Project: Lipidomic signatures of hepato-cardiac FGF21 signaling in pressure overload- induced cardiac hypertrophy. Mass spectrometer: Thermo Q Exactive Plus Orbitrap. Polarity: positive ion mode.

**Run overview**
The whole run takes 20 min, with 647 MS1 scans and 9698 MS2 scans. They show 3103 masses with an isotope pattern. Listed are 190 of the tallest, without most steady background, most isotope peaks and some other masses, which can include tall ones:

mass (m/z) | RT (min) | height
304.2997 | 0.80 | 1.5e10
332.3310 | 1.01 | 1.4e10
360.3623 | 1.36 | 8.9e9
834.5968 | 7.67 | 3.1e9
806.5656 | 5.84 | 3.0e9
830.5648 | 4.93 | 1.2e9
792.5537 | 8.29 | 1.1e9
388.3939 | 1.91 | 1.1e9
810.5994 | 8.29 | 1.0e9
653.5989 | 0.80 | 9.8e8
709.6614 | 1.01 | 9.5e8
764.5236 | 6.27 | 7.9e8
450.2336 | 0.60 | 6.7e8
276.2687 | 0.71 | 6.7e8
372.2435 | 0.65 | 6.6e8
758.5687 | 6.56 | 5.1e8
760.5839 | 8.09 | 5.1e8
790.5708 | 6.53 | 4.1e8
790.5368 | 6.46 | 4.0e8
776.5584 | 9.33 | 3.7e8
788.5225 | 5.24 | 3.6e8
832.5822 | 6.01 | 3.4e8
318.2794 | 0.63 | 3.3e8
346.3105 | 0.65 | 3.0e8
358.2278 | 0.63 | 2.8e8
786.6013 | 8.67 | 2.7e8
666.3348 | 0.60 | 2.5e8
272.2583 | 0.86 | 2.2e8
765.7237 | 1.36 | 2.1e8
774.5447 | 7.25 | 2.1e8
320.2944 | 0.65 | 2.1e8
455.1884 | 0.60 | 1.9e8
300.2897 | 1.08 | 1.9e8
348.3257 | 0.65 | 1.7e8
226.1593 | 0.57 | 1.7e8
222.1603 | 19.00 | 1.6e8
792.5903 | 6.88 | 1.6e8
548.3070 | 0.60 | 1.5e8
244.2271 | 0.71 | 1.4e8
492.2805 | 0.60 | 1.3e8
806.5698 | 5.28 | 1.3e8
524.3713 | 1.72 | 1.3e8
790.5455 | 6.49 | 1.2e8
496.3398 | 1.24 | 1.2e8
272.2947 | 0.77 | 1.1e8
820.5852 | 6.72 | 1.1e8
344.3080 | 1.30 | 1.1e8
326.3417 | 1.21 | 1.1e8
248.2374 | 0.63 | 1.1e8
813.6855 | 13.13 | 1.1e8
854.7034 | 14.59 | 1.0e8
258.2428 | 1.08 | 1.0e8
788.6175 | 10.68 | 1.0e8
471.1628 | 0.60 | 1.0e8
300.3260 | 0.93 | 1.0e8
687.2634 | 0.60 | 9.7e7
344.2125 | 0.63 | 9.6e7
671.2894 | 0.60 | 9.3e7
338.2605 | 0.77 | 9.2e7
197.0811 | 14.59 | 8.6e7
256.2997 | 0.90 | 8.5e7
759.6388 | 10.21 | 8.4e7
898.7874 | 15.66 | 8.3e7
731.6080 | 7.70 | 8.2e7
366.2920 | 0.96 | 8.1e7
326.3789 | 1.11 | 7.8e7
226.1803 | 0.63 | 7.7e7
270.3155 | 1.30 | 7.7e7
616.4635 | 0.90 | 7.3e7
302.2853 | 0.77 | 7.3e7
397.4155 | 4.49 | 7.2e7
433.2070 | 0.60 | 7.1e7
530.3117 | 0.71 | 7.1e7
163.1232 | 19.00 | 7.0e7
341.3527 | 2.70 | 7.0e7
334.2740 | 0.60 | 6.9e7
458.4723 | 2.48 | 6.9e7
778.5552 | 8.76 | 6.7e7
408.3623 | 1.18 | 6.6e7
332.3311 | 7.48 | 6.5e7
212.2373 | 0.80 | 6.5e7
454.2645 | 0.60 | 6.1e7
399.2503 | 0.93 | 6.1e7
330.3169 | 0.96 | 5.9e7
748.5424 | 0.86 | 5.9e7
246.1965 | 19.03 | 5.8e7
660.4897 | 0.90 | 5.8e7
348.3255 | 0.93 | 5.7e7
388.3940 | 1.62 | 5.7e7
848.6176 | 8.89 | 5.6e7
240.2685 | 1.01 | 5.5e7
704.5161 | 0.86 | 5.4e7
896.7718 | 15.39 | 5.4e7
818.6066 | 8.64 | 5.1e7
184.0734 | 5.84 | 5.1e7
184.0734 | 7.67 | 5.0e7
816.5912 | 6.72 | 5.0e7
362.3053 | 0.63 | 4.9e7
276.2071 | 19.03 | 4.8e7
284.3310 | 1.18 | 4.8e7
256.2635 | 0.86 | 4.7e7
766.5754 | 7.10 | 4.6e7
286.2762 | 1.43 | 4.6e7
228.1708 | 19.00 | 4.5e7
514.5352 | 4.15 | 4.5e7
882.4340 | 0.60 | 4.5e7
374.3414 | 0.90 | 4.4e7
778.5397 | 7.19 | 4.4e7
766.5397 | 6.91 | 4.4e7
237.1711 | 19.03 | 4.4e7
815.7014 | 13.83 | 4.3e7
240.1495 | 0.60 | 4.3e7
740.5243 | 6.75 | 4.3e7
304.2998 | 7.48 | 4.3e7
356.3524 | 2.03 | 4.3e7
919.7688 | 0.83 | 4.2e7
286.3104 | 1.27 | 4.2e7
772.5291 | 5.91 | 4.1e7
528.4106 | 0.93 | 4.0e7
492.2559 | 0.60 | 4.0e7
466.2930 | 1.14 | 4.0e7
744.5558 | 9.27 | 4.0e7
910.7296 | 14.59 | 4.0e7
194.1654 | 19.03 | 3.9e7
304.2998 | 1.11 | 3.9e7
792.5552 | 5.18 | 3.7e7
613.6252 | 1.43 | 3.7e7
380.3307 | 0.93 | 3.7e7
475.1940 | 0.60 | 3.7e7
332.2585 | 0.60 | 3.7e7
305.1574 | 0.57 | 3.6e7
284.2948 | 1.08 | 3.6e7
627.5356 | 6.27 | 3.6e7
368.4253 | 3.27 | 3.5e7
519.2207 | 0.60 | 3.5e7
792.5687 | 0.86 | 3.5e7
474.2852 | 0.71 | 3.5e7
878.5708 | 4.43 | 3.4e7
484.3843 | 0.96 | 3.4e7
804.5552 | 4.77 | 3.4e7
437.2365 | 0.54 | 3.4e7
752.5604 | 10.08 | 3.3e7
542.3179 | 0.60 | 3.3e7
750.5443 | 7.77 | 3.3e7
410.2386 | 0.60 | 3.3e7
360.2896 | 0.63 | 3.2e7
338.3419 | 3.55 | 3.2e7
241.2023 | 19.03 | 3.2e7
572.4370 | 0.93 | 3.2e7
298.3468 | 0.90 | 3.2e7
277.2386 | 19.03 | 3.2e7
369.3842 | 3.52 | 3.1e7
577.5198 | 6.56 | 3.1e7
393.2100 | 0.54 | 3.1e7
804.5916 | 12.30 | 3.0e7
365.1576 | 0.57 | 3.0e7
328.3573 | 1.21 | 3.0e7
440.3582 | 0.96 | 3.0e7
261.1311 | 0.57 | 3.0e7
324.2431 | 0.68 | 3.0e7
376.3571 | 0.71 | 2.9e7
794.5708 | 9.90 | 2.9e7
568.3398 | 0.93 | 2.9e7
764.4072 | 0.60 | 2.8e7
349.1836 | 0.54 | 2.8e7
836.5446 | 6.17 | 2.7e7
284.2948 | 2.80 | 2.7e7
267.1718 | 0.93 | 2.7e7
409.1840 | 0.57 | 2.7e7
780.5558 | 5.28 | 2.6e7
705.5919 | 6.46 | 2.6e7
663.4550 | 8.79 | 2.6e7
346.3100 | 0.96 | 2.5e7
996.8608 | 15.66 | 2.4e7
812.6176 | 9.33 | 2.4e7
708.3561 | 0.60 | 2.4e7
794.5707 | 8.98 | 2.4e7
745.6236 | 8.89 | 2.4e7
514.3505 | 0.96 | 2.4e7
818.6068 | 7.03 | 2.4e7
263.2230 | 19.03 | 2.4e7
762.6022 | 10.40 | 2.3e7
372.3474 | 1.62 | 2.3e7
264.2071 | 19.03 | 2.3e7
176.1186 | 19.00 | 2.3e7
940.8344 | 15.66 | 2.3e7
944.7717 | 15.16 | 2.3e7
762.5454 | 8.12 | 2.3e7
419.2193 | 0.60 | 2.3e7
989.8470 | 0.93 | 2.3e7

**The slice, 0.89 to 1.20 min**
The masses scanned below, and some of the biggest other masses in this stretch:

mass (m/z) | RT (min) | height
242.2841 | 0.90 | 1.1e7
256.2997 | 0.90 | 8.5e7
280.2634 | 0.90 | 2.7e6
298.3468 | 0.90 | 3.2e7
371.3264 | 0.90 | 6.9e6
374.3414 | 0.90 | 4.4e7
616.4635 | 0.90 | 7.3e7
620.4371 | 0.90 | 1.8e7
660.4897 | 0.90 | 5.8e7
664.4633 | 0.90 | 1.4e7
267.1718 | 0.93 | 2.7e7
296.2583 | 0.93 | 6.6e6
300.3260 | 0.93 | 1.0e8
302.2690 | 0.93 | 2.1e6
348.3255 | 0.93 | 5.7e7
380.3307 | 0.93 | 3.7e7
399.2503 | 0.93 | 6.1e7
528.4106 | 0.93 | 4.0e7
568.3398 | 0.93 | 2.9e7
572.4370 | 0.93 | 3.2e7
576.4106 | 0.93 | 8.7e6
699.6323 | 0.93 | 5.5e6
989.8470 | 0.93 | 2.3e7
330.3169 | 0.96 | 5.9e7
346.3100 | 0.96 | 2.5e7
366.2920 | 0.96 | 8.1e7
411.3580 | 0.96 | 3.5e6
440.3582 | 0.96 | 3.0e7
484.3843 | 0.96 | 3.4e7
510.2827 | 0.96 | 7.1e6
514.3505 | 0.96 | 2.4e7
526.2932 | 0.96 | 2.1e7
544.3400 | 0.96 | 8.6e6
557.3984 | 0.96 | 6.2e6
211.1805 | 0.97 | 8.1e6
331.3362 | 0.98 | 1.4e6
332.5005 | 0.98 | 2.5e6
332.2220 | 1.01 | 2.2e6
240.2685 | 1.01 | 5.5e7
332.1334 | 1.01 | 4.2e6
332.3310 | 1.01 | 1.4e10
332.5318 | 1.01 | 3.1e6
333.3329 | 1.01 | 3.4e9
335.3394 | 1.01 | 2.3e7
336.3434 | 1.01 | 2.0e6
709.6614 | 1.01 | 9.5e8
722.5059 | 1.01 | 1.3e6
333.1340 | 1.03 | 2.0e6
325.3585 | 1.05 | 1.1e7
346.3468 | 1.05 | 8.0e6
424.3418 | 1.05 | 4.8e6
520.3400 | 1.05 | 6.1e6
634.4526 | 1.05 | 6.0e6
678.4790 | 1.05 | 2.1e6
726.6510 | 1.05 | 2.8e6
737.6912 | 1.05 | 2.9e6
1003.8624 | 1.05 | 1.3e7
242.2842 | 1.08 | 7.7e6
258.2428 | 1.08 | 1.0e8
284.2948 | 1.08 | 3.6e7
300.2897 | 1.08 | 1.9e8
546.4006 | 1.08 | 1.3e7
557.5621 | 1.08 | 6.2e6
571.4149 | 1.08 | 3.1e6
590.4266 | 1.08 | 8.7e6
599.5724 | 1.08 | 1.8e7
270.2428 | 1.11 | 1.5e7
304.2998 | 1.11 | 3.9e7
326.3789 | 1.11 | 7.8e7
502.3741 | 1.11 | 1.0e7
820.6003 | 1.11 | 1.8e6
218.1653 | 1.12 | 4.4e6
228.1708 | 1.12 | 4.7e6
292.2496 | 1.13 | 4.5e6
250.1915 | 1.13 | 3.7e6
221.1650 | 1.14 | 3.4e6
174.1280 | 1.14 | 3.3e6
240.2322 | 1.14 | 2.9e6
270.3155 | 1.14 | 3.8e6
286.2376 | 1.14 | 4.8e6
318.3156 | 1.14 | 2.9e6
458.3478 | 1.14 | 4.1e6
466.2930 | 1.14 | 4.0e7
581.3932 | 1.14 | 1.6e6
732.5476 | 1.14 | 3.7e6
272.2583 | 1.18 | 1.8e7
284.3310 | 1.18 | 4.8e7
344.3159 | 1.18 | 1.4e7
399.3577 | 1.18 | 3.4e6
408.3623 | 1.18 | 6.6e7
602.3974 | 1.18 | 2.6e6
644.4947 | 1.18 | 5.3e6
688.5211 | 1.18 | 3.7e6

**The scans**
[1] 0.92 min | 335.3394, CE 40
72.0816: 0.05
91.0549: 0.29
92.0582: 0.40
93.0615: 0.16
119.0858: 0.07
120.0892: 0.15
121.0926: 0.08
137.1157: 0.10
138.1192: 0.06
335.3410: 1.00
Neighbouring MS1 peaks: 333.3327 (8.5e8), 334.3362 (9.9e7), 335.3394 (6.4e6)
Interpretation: Low-mass fragments fit 119.0858 C9H11+, 91.0549 C7H7+, 72.0816 C4H10N+. Often a marker: 91.0549 (benzyl or tropylium); isomers are possible. No formula scored well. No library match.

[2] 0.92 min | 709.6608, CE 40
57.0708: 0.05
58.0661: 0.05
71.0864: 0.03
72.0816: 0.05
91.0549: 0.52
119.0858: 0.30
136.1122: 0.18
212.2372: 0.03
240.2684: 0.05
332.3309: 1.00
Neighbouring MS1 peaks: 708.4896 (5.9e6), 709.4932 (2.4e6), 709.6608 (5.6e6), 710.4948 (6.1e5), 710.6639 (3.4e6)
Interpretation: Low-mass fragments fit 136.1122 C9H14N+, 119.0858 C9H11+, 91.0549 C7H7+, 72.0816 C4H10N+. Often a marker: 91.0549 (benzyl or tropylium); isomers are possible. No formula scored well. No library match.

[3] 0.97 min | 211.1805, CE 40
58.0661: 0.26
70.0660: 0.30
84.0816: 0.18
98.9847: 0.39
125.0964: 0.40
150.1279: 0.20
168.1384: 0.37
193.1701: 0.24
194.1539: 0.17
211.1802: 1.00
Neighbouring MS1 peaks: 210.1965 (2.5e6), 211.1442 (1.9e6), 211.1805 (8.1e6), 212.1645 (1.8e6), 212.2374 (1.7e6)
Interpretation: Ion formula probably C12H23N2O+.
Peak formulas, by exact mass: m/z 58.0661 C3H8N+; m/z 70.0660 C4H8N+; m/z 84.0816 C5H10N+; m/z 125.0964 C8H13O+ (loss of C4H10N2); m/z 150.1279 C10H16N+ (loss of C2H7NO); m/z 168.1384 C10H18NO+ (loss of C2H5N); m/z 193.1701 C12H21N2+ (loss of H2O); m/z 211.1802 precursor
Possible structures for C12H22N2O [M+H]+ (probability): 18% 1-propyl-3,6-diazatricyclo[4.3.1.13,8]undecan-9-ol, CCCC12CN3CCN(CC(C3)C1O)C2; 7% 1-propan-2-yl-3,6-diazatricyclo[4.3.1.13,8]undecan-9-ol, CC(C)C12CN3CCN(CC(C3)C1O)C2; 3% CC(C)C12CN3CN(CC(C)(C3)C1O)C2; 72% not listed

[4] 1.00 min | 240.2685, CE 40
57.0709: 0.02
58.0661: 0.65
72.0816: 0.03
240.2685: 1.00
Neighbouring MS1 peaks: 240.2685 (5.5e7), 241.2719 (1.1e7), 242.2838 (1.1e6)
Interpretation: Ion formula C16H34N+; adduct and structure open.
Peak formulas, by exact mass: m/z 58.0661 C3H8N+; m/z 72.0816 C4H10N+; m/z 240.2685 precursor

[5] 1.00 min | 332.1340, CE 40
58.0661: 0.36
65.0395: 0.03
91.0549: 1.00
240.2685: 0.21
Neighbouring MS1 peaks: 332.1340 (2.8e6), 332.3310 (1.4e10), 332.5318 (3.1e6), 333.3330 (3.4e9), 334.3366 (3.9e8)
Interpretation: Ion formula probably C14H22NO8+. The spectrum may be mixed.
Peak formulas, by exact mass: m/z 58.0661 C3H8N+; m/z 91.0549 C7H7+

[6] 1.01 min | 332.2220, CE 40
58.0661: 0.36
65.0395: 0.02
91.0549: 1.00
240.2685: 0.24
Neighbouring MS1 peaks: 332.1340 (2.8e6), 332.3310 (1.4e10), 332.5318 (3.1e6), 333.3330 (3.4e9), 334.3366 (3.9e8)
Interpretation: Ion formula C20H30NO3+; adduct and structure open.
Peak formulas, by exact mass: m/z 58.0661 C3H8N+; m/z 91.0549 C7H7+

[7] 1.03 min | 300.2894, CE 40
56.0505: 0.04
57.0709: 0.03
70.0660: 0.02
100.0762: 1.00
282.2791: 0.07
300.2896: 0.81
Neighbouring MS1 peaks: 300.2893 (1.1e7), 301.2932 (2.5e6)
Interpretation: Ion formula C18H38NO2+; adduct and structure open.
Peak formulas, by exact mass: m/z 56.0505 C3H6N+; m/z 100.0762 C5H10NO+; m/z 300.2896 precursor

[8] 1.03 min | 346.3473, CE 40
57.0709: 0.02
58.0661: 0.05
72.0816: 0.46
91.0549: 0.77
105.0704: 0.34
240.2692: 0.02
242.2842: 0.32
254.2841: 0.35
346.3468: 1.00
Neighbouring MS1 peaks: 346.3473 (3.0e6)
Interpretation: C24H44N+; most likely C24H44N as [M]+. No structure assigned. Likely class: Benzene and substituted derivatives.
Peak formulas, by exact mass: m/z 58.0661 C3H8N+; m/z 72.0816 C4H10N+; m/z 91.0549 C7H7+; m/z 105.0704 C8H9+; m/z 346.3468 precursor
Possible structures for C24H44N [M]+ (probability): 48% benzyl-ethyl-methyl-tetradecylazanium, CCCCCCCCCCCCCC[N+](C)(CC)Cc1ccccc1; 8% benzyl-dimethyl-pentadecylazanium, CCCCCCCCCCCCCCC[N+](C)(C)Cc1ccccc1; 44% not listed

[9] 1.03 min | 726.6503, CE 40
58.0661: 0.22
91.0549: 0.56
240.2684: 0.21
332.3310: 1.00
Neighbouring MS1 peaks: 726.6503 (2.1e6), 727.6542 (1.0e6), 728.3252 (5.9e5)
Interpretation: Low-mass fragments fit 91.0549 C7H7+, 58.0661 C3H8N+. Often a marker: 91.0549 (benzyl or tropylium); isomers are possible. No formula scored well. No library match.

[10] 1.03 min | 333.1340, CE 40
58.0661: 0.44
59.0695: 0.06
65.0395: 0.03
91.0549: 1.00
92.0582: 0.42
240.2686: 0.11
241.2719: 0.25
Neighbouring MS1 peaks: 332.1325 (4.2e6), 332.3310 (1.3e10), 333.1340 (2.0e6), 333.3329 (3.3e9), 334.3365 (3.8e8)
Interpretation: Ion formula probably C18H21O6+. The spectrum may be mixed.

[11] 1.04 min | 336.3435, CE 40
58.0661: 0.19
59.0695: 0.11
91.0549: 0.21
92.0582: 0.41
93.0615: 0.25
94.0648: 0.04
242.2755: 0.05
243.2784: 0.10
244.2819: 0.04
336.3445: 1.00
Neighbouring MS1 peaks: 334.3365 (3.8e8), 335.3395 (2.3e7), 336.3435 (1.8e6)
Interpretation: Low-mass fragments fit 91.0549 C7H7+, 58.0661 C3H8N+. Often a marker: 91.0549 (benzyl or tropylium); isomers are possible. No formula scored well. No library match.

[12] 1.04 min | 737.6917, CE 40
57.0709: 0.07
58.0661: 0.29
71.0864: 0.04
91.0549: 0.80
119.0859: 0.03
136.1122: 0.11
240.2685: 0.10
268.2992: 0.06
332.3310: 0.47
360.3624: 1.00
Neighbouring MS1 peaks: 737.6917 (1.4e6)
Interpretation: Low-mass fragments fit 136.1122 C9H14N+, 91.0549 C7H7+, 58.0661 C3H8N+, 57.0709 C4H9+. Often a marker: 91.0549 (benzyl or tropylium); isomers are possible. No formula scored well. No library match.

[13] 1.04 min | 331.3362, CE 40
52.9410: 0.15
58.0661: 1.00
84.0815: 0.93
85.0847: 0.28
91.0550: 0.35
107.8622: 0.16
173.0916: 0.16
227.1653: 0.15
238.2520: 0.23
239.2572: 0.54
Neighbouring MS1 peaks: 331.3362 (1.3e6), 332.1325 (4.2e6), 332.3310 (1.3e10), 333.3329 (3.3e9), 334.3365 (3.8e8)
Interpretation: Low-mass fragments fit 91.0550 C7H7+, 84.0815 C5H10N+, 58.0661 C3H8N+. Often a marker: 91.0550 (benzyl or tropylium), 84.0815 (lysine or pipecolate immonium); isomers are possible. No formula scored well. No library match. The spectrum may be mixed.

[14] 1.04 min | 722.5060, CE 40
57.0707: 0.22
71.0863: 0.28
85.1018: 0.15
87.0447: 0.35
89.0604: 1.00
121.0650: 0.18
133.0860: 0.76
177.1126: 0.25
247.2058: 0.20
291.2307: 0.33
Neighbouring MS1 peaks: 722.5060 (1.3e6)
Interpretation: Tentatively CCCCCCCCCc1ccc(OCCOCCOCCOCCOCCOCCOCCOCCOCCOCCOCCO)cc1 or a related isomer (C37H68O12, [M+NH4]+). Likely class: Phenol ethers.
Peak formulas, by exact mass: m/z 57.0707 C4H9+; m/z 71.0863 C5H11+; m/z 85.1018 C6H13+; m/z 87.0447 C4H7O2+; m/z 89.0604 C4H9O2+; m/z 121.0650 C8H9O+; m/z 133.0860 C6H13O3+; m/z 177.1126 C8H17O4+; m/z 247.2058 C17H27O+
Possible structures for C37H68O12 [M+NH4]+ (probability): 37% CCCCCCCCCc1ccc(OCCOCCOCCOCCOCCOCCOCCOCCOCCOCCOCCO)cc1; 11% CCCCCCC(C)(C)c1ccc(OCCOCCOCCOCCOCCOCCOCCOCCOCCOCCOCCO)cc1; 6% CCC(C)CCC(CC)c1ccc(OCCOCCOCCOCCOCCOCCOCCOCCOCCOCCOCCO)cc1; 46% not listed

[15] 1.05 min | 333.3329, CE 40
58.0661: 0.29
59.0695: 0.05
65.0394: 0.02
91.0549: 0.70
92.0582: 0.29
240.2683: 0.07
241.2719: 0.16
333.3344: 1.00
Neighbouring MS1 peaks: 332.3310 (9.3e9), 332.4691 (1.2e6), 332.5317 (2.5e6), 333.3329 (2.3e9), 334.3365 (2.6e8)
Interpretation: Ion formula probably C23H42N+. What was isolated is the M+1 isotope of that ion.

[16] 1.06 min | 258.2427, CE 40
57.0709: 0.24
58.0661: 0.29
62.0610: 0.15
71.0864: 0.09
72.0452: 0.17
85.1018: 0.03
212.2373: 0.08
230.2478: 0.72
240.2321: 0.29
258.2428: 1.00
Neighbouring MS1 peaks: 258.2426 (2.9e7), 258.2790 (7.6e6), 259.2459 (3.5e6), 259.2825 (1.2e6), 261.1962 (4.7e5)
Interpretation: C15H32NO2+; most likely C15H31NO2 as [M+H]+. No structure assigned. Likely class: Carboxylic acids and derivatives.
Peak formulas, by exact mass: m/z 57.0709 C4H9+; m/z 58.0661 C3H8N+; m/z 62.0610 C2H8NO+; m/z 71.0864 C5H11+; m/z 72.0452 C3H6NO+; m/z 212.2373 C14H30N+ (loss of CH2O2); m/z 230.2478 C14H32NO+ (loss of CO); m/z 258.2428 precursor
Possible structures for C15H31NO2 [M+H]+ (probability): 20% CCCCCCCCCCCCN(C=O)CCO (in silico); 80% not listed

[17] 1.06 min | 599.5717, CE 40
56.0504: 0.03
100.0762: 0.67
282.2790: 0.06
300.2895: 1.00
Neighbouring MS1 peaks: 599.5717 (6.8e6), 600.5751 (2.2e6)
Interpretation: Ion formula probably C36H75N2O4+. Another ion of the same compound would help confirm this.

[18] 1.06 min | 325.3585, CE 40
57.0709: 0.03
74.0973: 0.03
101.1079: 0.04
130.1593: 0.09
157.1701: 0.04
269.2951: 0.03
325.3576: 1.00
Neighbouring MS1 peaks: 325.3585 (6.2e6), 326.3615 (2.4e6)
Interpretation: Ion formula C21H45N2+; adduct and structure open. Likely class: Organonitrogen compounds.
Peak formulas, by exact mass: m/z 57.0709 C4H9+; m/z 74.0973 C4H12N+; m/z 101.1079 C5H13N2+; m/z 130.1593 C8H20N+; m/z 157.1701 C9H21N2+; m/z 269.2951 C17H37N2+ (loss of C4H8); m/z 325.3576 precursor

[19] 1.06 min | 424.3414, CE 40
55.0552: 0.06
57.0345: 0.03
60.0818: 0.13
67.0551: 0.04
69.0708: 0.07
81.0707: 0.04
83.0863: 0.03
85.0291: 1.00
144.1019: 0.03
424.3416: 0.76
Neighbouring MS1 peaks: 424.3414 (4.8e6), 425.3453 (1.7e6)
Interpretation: CAR 18:2, C25H45NO4, [M+H]+ (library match). Compound class: acylcarnitine.
Peak formulas, by exact mass: m/z 55.0552 C4H7+; m/z 57.0345 C3H5O+; m/z 60.0818 C3H10N+; m/z 67.0551 C5H7+; m/z 69.0708 C5H9+; m/z 81.0707 C6H9+; m/z 83.0863 C6H11+; m/z 85.0291 C4H5O2+; m/z 144.1019 C7H14NO2+; m/z 424.3416 precursor

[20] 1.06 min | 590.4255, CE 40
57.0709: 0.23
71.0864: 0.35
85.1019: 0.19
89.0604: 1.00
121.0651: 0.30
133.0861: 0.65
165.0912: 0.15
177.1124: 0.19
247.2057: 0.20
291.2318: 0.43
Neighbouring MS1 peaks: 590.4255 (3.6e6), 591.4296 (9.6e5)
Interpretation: Tentatively CCCCCCCCCc1ccc(OCCOCCOCCOCCOCCOCCOCCOCCO)cc1 or a related isomer (C31H56O9, [M+NH4]+). Likely class: Phenol ethers.
Peak formulas, by exact mass: m/z 57.0709 C4H9+; m/z 71.0864 C5H11+; m/z 85.1019 C6H13+; m/z 121.0651 C8H9O+; m/z 165.0912 C10H13O2+; m/z 247.2057 C17H27O+
Possible structures for C31H56O9 [M+NH4]+ (probability): 30% CCCCCCCCCc1ccc(OCCOCCOCCOCCOCCOCCOCCOCCO)cc1; 20% CCCCCCC(C)(C)c1ccc(OCCOCCOCCOCCOCCOCCOCCOCCO)cc1; 50% not listed

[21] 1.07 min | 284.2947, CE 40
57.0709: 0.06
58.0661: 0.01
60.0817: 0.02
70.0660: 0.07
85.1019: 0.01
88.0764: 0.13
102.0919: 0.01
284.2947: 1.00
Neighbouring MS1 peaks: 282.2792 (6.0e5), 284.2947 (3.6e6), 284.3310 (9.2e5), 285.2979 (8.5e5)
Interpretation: C18H38NO+; most likely C18H37NO as [M+H]+. No structure assigned.
Peak formulas, by exact mass: m/z 57.0709 C4H9+; m/z 60.0817 C3H10N+; m/z 70.0660 C4H8N+; m/z 85.1019 C6H13+; m/z 88.0764 C4H10NO+; m/z 102.0919 C5H12NO+; m/z 284.2947 precursor
Possible structures for C18H37NO [M+H]+ (probability): 43% 4-tetradecylmorpholine, CCCCCCCCCCCCCCN1CCOCC1; 57% not listed

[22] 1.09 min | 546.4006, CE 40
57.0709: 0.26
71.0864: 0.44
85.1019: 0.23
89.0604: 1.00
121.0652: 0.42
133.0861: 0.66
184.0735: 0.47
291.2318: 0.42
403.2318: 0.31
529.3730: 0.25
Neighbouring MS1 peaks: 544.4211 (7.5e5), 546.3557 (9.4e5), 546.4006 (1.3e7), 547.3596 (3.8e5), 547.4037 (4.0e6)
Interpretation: Low-mass fragments fit 89.0604 C4H9O2+, 85.1019 C6H13+, 71.0864 C5H11+, 57.0709 C4H9+. Often a marker: 89.0604 (polyethylene glycol unit); isomers are possible. No formula scored well. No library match.

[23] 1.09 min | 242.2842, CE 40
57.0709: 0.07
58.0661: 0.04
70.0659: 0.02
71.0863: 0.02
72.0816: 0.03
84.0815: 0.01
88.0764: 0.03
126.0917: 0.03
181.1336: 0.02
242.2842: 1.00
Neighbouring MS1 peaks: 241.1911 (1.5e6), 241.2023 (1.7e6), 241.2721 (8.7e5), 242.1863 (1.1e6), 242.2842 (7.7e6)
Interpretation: Ion formula C16H36N+; adduct and structure open. May be an in-source fragment.

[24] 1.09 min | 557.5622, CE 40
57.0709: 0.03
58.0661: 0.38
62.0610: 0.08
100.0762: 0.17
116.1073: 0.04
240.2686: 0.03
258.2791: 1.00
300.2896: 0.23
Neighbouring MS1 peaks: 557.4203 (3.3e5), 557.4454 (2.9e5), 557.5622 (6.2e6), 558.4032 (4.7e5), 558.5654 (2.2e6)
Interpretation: Formula candidates: C34H73N2O3+ 0.54. The first would be C34H72N2O3 as [M+H]+. Under C34H73N2O3+: fragments: 258.2791 C16H36NO+, 100.0762 C5H10NO+, 62.0610 C2H8NO+, 58.0661 C3H8N+. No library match.

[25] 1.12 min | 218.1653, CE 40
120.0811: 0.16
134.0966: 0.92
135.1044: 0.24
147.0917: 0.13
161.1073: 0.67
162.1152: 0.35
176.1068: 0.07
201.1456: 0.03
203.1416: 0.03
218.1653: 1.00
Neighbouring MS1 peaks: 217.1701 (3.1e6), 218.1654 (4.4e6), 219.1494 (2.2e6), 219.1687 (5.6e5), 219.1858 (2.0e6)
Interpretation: Ion formula probably C13H20N3+.
Peak formulas, by exact mass: m/z 120.0811 C8H10N+ (loss of C5H10N2); m/z 147.0917 C9H11N2+ (loss of C4H9N); m/z 161.1073 C10H13N2+ (loss of C3H7N); m/z 162.1152 C10H14N2+•; m/z 218.1653 precursor

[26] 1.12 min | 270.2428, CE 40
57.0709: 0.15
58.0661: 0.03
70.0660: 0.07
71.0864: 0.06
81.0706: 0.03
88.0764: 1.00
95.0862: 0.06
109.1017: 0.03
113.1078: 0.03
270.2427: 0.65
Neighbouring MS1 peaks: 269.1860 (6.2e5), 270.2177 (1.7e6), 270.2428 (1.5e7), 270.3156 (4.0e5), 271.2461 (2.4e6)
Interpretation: C16H32NO2+; most likely C16H31NO2 as [M+H]+. No structure assigned.
Peak formulas, by exact mass: m/z 57.0709 C4H9+; m/z 70.0660 C4H8N+; m/z 71.0864 C5H11+; m/z 88.0764 C4H10NO+; m/z 95.0862 C7H11+; m/z 270.2427 precursor

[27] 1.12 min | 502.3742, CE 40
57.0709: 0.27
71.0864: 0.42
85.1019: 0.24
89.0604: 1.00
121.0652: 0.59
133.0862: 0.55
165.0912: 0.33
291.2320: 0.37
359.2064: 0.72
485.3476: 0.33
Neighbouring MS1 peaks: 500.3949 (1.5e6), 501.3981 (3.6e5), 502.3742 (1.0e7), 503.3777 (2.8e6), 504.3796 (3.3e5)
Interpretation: C27H52NO7+; most likely C27H48O7 as [M+NH4]+. No structure assigned. Likely class: Benzene and substituted derivatives.
Peak formulas, by exact mass: m/z 57.0709 C4H9+; m/z 71.0864 C5H11+; m/z 85.1019 C6H13+; m/z 121.0652 C8H9O+; m/z 165.0912 C10H13O2+; m/z 485.3476 C27H49O7+ (loss of NH3)
Possible structures for C27H48O7 [M+NH4]+ (probability): 21% CCCCCCC(C)(C)c1ccc(OCCOCCOCCOCCOCCOCCO)cc1; 14% CCCCCCCCCc1ccc(OCCOCCOCCOCCOCCOCCO)cc1; 65% not listed

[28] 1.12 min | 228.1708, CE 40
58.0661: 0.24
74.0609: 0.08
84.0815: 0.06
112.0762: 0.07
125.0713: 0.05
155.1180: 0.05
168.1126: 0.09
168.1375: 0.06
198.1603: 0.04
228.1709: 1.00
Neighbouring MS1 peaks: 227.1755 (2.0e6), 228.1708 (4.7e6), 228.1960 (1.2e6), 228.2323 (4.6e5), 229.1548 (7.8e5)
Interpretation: Ion formula probably C11H22N3O2+. Another ion of the same compound would help confirm this.
Peak formulas, by exact mass: m/z 58.0661 C3H8N+; m/z 74.0609 C3H8NO+; m/z 84.0815 C5H10N+; m/z 112.0762 C6H10NO+; m/z 125.0713 C6H9N2O+; m/z 155.1180 C8H15N2O+ (loss of C3H7NO); m/z 198.1603 C10H20N3O+ (loss of CH2O); m/z 228.1709 precursor

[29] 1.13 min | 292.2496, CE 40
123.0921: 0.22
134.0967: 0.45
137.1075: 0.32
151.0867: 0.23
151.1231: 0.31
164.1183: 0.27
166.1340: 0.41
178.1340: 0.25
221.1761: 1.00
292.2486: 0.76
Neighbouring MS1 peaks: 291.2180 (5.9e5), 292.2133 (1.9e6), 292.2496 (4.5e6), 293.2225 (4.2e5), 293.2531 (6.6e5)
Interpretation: Formula candidates: C16H30N5+ 0.84. The first would be C16H29N5 as [M+H]+. Under C16H30N5+: fragments: 221.1761 C12H21N4+, 178.1340 C10H16N3+, 166.1340 C9H16N3+, 164.1183 C9H14N3+, 151.1231 C9H15N2+, 137.1075 C8H13N2+, 123.0921 C7H11N2+. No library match.

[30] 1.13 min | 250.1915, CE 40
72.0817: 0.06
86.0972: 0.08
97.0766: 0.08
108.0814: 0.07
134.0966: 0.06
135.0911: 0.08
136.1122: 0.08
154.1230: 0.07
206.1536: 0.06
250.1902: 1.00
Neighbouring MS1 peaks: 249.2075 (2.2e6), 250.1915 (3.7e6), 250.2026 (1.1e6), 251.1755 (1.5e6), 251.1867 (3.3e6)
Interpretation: Low-mass fragments fit 136.1122 C9H14N+, 108.0814 C7H10N+, 97.0766 C5H9N2+, 86.0972 C5H12N+, 72.0817 C4H10N+. Often a marker: 86.0972 (leucine or isoleucine immonium); isomers are possible. No formula scored well. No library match.

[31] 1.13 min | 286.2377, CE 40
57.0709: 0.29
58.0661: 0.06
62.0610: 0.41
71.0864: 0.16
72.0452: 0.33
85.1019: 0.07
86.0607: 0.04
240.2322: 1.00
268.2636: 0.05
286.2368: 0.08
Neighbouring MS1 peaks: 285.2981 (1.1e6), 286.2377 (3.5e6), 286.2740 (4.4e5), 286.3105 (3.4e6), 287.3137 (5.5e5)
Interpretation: C16H32NO3+; most likely C16H31NO3 as [M+H]+. No structure assigned. Likely class: Carboxylic acids and derivatives. The spectrum may be mixed.
Peak formulas, by exact mass: m/z 57.0709 C4H9+; m/z 58.0661 C3H8N+; m/z 62.0610 C2H8NO+; m/z 71.0864 C5H11+; m/z 72.0452 C3H6NO+; m/z 85.1019 C6H13+; m/z 86.0607 C4H8NO+; m/z 240.2322 C15H30NO+ (loss of CH2O2); m/z 286.2368 precursor

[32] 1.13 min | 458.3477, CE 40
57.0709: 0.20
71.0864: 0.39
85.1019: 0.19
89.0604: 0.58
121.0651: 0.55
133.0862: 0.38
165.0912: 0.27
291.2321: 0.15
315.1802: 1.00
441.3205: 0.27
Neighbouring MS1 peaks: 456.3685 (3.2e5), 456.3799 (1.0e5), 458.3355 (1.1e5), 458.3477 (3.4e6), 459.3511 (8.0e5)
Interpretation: C25H48NO6+; most likely C25H44O6 as [M+NH4]+. No structure assigned. Likely class: Benzene and substituted derivatives.
Peak formulas, by exact mass: m/z 57.0709 C4H9+; m/z 71.0864 C5H11+; m/z 85.1019 C6H13+; m/z 121.0651 C8H9O+; m/z 165.0912 C10H13O2+; m/z 315.1802 C16H27O6+
Possible structures for C25H44O6 [M+NH4]+ (probability): 28% CCCCCCC(C)(C)c1ccc(OCCOCCOCCOCCOCCO)cc1; 14% CCCCCCCCCc1ccc(OCCOCCOCCOCCOCCO)cc1; 58% not listed

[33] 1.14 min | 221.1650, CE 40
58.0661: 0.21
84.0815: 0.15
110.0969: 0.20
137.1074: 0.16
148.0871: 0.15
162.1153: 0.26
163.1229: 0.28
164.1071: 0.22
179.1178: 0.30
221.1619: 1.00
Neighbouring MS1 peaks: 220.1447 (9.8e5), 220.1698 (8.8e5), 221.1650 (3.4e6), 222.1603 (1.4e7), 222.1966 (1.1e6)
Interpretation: Mass differences fit C3H6 to 179.1178. Low-mass fragments fit 148.0871 C8H10N3+, 137.1074 C8H13N2+, 110.0969 C7H12N+, 84.0815 C5H10N+, 58.0661 C3H8N+. Often a marker: 84.0815 (lysine or pipecolate immonium); isomers are possible. No formula scored well. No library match.

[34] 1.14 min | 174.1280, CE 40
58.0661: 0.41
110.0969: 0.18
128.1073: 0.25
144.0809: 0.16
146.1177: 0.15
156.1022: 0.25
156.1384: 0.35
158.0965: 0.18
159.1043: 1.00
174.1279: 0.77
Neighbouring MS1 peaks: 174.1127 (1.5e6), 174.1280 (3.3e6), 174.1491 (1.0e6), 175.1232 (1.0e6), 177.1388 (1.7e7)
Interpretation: C12H16N+; most likely C12H15N as [M+H]+. No structure assigned.
Peak formulas, by exact mass: m/z 58.0661 C3H8N+; m/z 110.0969 C7H12N+ (loss of C5H4); m/z 144.0809 C10H10N+ (loss of C2H6); m/z 158.0965 C11H12N+ (loss of CH4); m/z 159.1043 C11H13N+•; m/z 174.1279 precursor
Possible structures for C12H15N [M+H]+ (probability): 10% 2,3,3,5-tetramethylindole, CC1=Nc2ccc(C)cc2C1(C)C; 90% not listed

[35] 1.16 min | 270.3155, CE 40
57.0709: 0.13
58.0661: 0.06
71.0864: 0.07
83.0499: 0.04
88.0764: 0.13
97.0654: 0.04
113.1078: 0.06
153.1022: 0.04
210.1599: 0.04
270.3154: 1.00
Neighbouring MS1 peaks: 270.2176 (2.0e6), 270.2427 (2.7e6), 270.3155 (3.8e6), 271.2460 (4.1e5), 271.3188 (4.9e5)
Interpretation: Ion formula probably C18H40N+. The spectrum may be mixed.

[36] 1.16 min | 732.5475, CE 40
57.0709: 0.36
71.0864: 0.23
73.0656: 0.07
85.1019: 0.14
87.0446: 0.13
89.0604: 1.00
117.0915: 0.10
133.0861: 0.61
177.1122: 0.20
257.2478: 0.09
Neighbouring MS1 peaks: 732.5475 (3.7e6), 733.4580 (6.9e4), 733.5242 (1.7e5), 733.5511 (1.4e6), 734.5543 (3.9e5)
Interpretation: C36H78NO13+; most likely C36H74O13 as [M+NH4]+. No structure assigned. Likely class: Organooxygen compounds.
Peak formulas, by exact mass: m/z 57.0709 C4H9+; m/z 71.0864 C5H11+; m/z 73.0656 C4H9O+; m/z 85.1019 C6H13+; m/z 87.0446 C4H7O2+; m/z 89.0604 C4H9O2+; m/z 117.0915 C6H13O2+; m/z 133.0861 C6H13O3+; m/z 177.1122 C8H17O4+; m/z 257.2478 C16H33O2+
Possible structures for C36H74O13 [M+NH4]+ (probability): 46% CCCCCCCCCCCCOCCOCCOCCOCCOCCOCCOCCOCCOCCOCCOCCOCCO; 54% not listed

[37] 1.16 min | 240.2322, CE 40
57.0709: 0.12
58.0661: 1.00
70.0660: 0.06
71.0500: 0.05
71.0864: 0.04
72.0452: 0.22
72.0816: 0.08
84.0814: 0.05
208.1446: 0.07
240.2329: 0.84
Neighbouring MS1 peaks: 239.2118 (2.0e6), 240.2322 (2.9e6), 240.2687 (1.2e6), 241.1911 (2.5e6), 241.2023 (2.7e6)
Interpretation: C15H30NO+; most likely C15H29NO as [M+H]+. No structure assigned. The spectrum may be mixed.
Peak formulas, by exact mass: m/z 57.0709 C4H9+; m/z 58.0661 C3H8N+; m/z 70.0660 C4H8N+; m/z 71.0500 C4H7O+; m/z 71.0864 C5H11+; m/z 72.0452 C3H6NO+; m/z 72.0816 C4H10N+; m/z 84.0814 C5H10N+; m/z 240.2329 precursor

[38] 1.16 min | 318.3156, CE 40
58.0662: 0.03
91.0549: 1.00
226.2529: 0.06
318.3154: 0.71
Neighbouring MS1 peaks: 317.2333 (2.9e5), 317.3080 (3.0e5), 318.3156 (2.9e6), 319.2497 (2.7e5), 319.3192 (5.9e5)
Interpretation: Likely Benzalkonium, CCCCCCCCCCCCC[N+](C)(C)Cc1ccccc1 or a close isomer (C22H40N, [M]+). Likely class: Benzene and substituted derivatives.
Peak formulas, by exact mass: m/z 91.0549 C7H7+; m/z 318.3154 precursor

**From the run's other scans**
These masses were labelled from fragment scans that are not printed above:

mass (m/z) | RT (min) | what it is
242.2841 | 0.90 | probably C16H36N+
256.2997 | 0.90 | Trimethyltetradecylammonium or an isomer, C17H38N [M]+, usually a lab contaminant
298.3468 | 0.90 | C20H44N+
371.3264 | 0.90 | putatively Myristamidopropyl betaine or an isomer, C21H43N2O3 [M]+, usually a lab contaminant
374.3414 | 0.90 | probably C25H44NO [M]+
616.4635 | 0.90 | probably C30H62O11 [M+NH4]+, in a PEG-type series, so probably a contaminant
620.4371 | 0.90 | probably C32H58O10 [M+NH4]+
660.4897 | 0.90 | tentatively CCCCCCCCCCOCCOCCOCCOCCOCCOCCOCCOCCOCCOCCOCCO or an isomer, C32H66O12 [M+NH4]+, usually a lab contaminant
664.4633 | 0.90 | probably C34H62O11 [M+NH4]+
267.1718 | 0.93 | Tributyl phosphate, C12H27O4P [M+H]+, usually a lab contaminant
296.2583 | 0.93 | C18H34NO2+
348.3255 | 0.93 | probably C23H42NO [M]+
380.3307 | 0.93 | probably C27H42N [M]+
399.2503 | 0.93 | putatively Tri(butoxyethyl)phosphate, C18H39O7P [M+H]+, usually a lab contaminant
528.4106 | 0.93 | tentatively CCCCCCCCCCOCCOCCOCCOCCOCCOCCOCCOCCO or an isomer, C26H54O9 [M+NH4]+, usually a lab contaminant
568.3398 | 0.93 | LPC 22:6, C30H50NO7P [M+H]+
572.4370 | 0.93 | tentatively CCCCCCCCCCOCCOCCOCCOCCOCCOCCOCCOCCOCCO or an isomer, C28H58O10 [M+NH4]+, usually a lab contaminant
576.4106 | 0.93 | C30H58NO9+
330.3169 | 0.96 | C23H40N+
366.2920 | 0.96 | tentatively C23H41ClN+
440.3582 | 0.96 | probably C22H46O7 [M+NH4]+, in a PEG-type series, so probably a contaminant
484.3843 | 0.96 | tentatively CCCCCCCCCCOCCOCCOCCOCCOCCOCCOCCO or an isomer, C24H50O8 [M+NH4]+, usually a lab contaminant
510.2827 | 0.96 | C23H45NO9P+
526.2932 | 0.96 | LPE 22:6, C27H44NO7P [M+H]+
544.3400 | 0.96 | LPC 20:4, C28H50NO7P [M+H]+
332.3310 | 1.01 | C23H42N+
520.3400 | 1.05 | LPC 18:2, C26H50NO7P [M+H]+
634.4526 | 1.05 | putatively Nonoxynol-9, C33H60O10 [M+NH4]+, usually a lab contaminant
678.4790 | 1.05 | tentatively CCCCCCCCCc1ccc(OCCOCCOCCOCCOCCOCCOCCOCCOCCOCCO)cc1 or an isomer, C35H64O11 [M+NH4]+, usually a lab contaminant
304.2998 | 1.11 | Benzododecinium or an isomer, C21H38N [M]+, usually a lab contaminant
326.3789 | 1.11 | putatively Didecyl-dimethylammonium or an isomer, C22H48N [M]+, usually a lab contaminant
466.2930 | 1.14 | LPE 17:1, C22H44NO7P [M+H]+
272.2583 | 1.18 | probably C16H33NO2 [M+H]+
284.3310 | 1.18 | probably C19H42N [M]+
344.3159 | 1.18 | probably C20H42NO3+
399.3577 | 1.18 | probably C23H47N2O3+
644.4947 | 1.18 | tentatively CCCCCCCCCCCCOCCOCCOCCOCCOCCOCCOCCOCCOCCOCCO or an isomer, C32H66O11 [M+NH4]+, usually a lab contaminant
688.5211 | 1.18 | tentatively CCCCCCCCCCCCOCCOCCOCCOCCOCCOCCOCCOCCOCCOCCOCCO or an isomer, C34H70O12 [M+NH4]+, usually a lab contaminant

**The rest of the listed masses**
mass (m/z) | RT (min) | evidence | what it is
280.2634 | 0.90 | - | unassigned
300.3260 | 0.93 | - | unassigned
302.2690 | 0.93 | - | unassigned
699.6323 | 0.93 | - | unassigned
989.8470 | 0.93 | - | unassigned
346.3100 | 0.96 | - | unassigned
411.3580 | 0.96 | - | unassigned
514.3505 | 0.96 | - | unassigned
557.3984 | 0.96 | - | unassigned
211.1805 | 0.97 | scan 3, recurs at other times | tentatively C12H23N2O+ (perhaps background, or a peak's tail)
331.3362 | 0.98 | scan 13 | unassigned
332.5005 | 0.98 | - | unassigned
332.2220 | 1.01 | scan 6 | C20H30NO3+
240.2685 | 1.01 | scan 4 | C16H34N+
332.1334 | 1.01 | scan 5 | tentatively C14H22NO8+ (the spectrum may be mixed)
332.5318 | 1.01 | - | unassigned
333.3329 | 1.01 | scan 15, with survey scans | probably an isotope peak of 332.3310
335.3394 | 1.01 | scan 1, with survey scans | probably an isotope peak of 332.3310
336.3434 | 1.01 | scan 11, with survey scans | probably an isotope peak of 332.3310
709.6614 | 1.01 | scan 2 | unassigned
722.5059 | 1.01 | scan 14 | tentatively CCCCCCCCCc1ccc(OCCOCCOCCOCCOCCOCCOCCOCCOCCOCCOCCO)cc1 or an isomer, C37H68O12 [M+NH4]+, usually a lab contaminant
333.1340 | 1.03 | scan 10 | tentatively C18H21O6+ (the spectrum may be mixed)
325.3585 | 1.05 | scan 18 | C21H45N2+
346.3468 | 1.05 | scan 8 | probably C24H44N [M]+
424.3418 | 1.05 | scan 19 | putatively CAR 18:2, C25H45NO4 [M+H]+, though it lies in a PEG-type series
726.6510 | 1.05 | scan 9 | unassigned
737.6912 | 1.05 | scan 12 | unassigned
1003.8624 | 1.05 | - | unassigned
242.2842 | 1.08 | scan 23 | probably C16H36N+
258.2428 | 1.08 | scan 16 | probably C15H31NO2 [M+H]+
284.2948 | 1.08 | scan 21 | probably C18H37NO [M+H]+
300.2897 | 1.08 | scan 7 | C18H38NO2+
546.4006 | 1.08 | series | likely an ethoxylated polymer, in a series with steps of C2H4O
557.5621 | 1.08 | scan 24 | unassigned
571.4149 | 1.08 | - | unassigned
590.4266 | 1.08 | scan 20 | tentatively CCCCCCCCCc1ccc(OCCOCCOCCOCCOCCOCCOCCOCCO)cc1 or an isomer, C31H56O9 [M+NH4]+, usually a lab contaminant
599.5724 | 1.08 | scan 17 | tentatively C36H75N2O4+
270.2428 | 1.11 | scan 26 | probably C16H31NO2 [M+H]+
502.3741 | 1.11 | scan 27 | probably C27H48O7 [M+NH4]+, in a PEG-type series, so probably a contaminant
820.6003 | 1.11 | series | likely an ethoxylated polymer, in a series with steps of C2H4O
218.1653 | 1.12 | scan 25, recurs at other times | tentatively C13H20N3+ (perhaps background, or a peak's tail)
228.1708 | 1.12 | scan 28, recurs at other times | tentatively C11H22N3O2+ (perhaps background, or a peak's tail)
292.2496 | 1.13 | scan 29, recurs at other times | unassigned (perhaps background, or a peak's tail)
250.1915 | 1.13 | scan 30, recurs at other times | unassigned (perhaps background, or a peak's tail)
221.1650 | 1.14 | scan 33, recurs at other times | unassigned (perhaps background, or a peak's tail)
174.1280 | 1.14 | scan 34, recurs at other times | probably C12H15N [M+H]+ (perhaps background, or a peak's tail)
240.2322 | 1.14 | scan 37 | probably C15H29NO [M+H]+ (the spectrum may be mixed)
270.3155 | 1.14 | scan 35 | tentatively C18H40N+ (the spectrum may be mixed)
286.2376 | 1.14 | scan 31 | probably C16H31NO3 [M+H]+ (the spectrum may be mixed)
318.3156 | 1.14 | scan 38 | likely Benzalkonium or an isomer, C22H40N [M]+, usually a lab contaminant
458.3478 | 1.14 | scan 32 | probably C25H44O6 [M+NH4]+, in a PEG-type series, so probably a contaminant
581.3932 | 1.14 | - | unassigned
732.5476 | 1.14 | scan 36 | probably C36H74O13 [M+NH4]+, in a PEG-type series, so probably a contaminant
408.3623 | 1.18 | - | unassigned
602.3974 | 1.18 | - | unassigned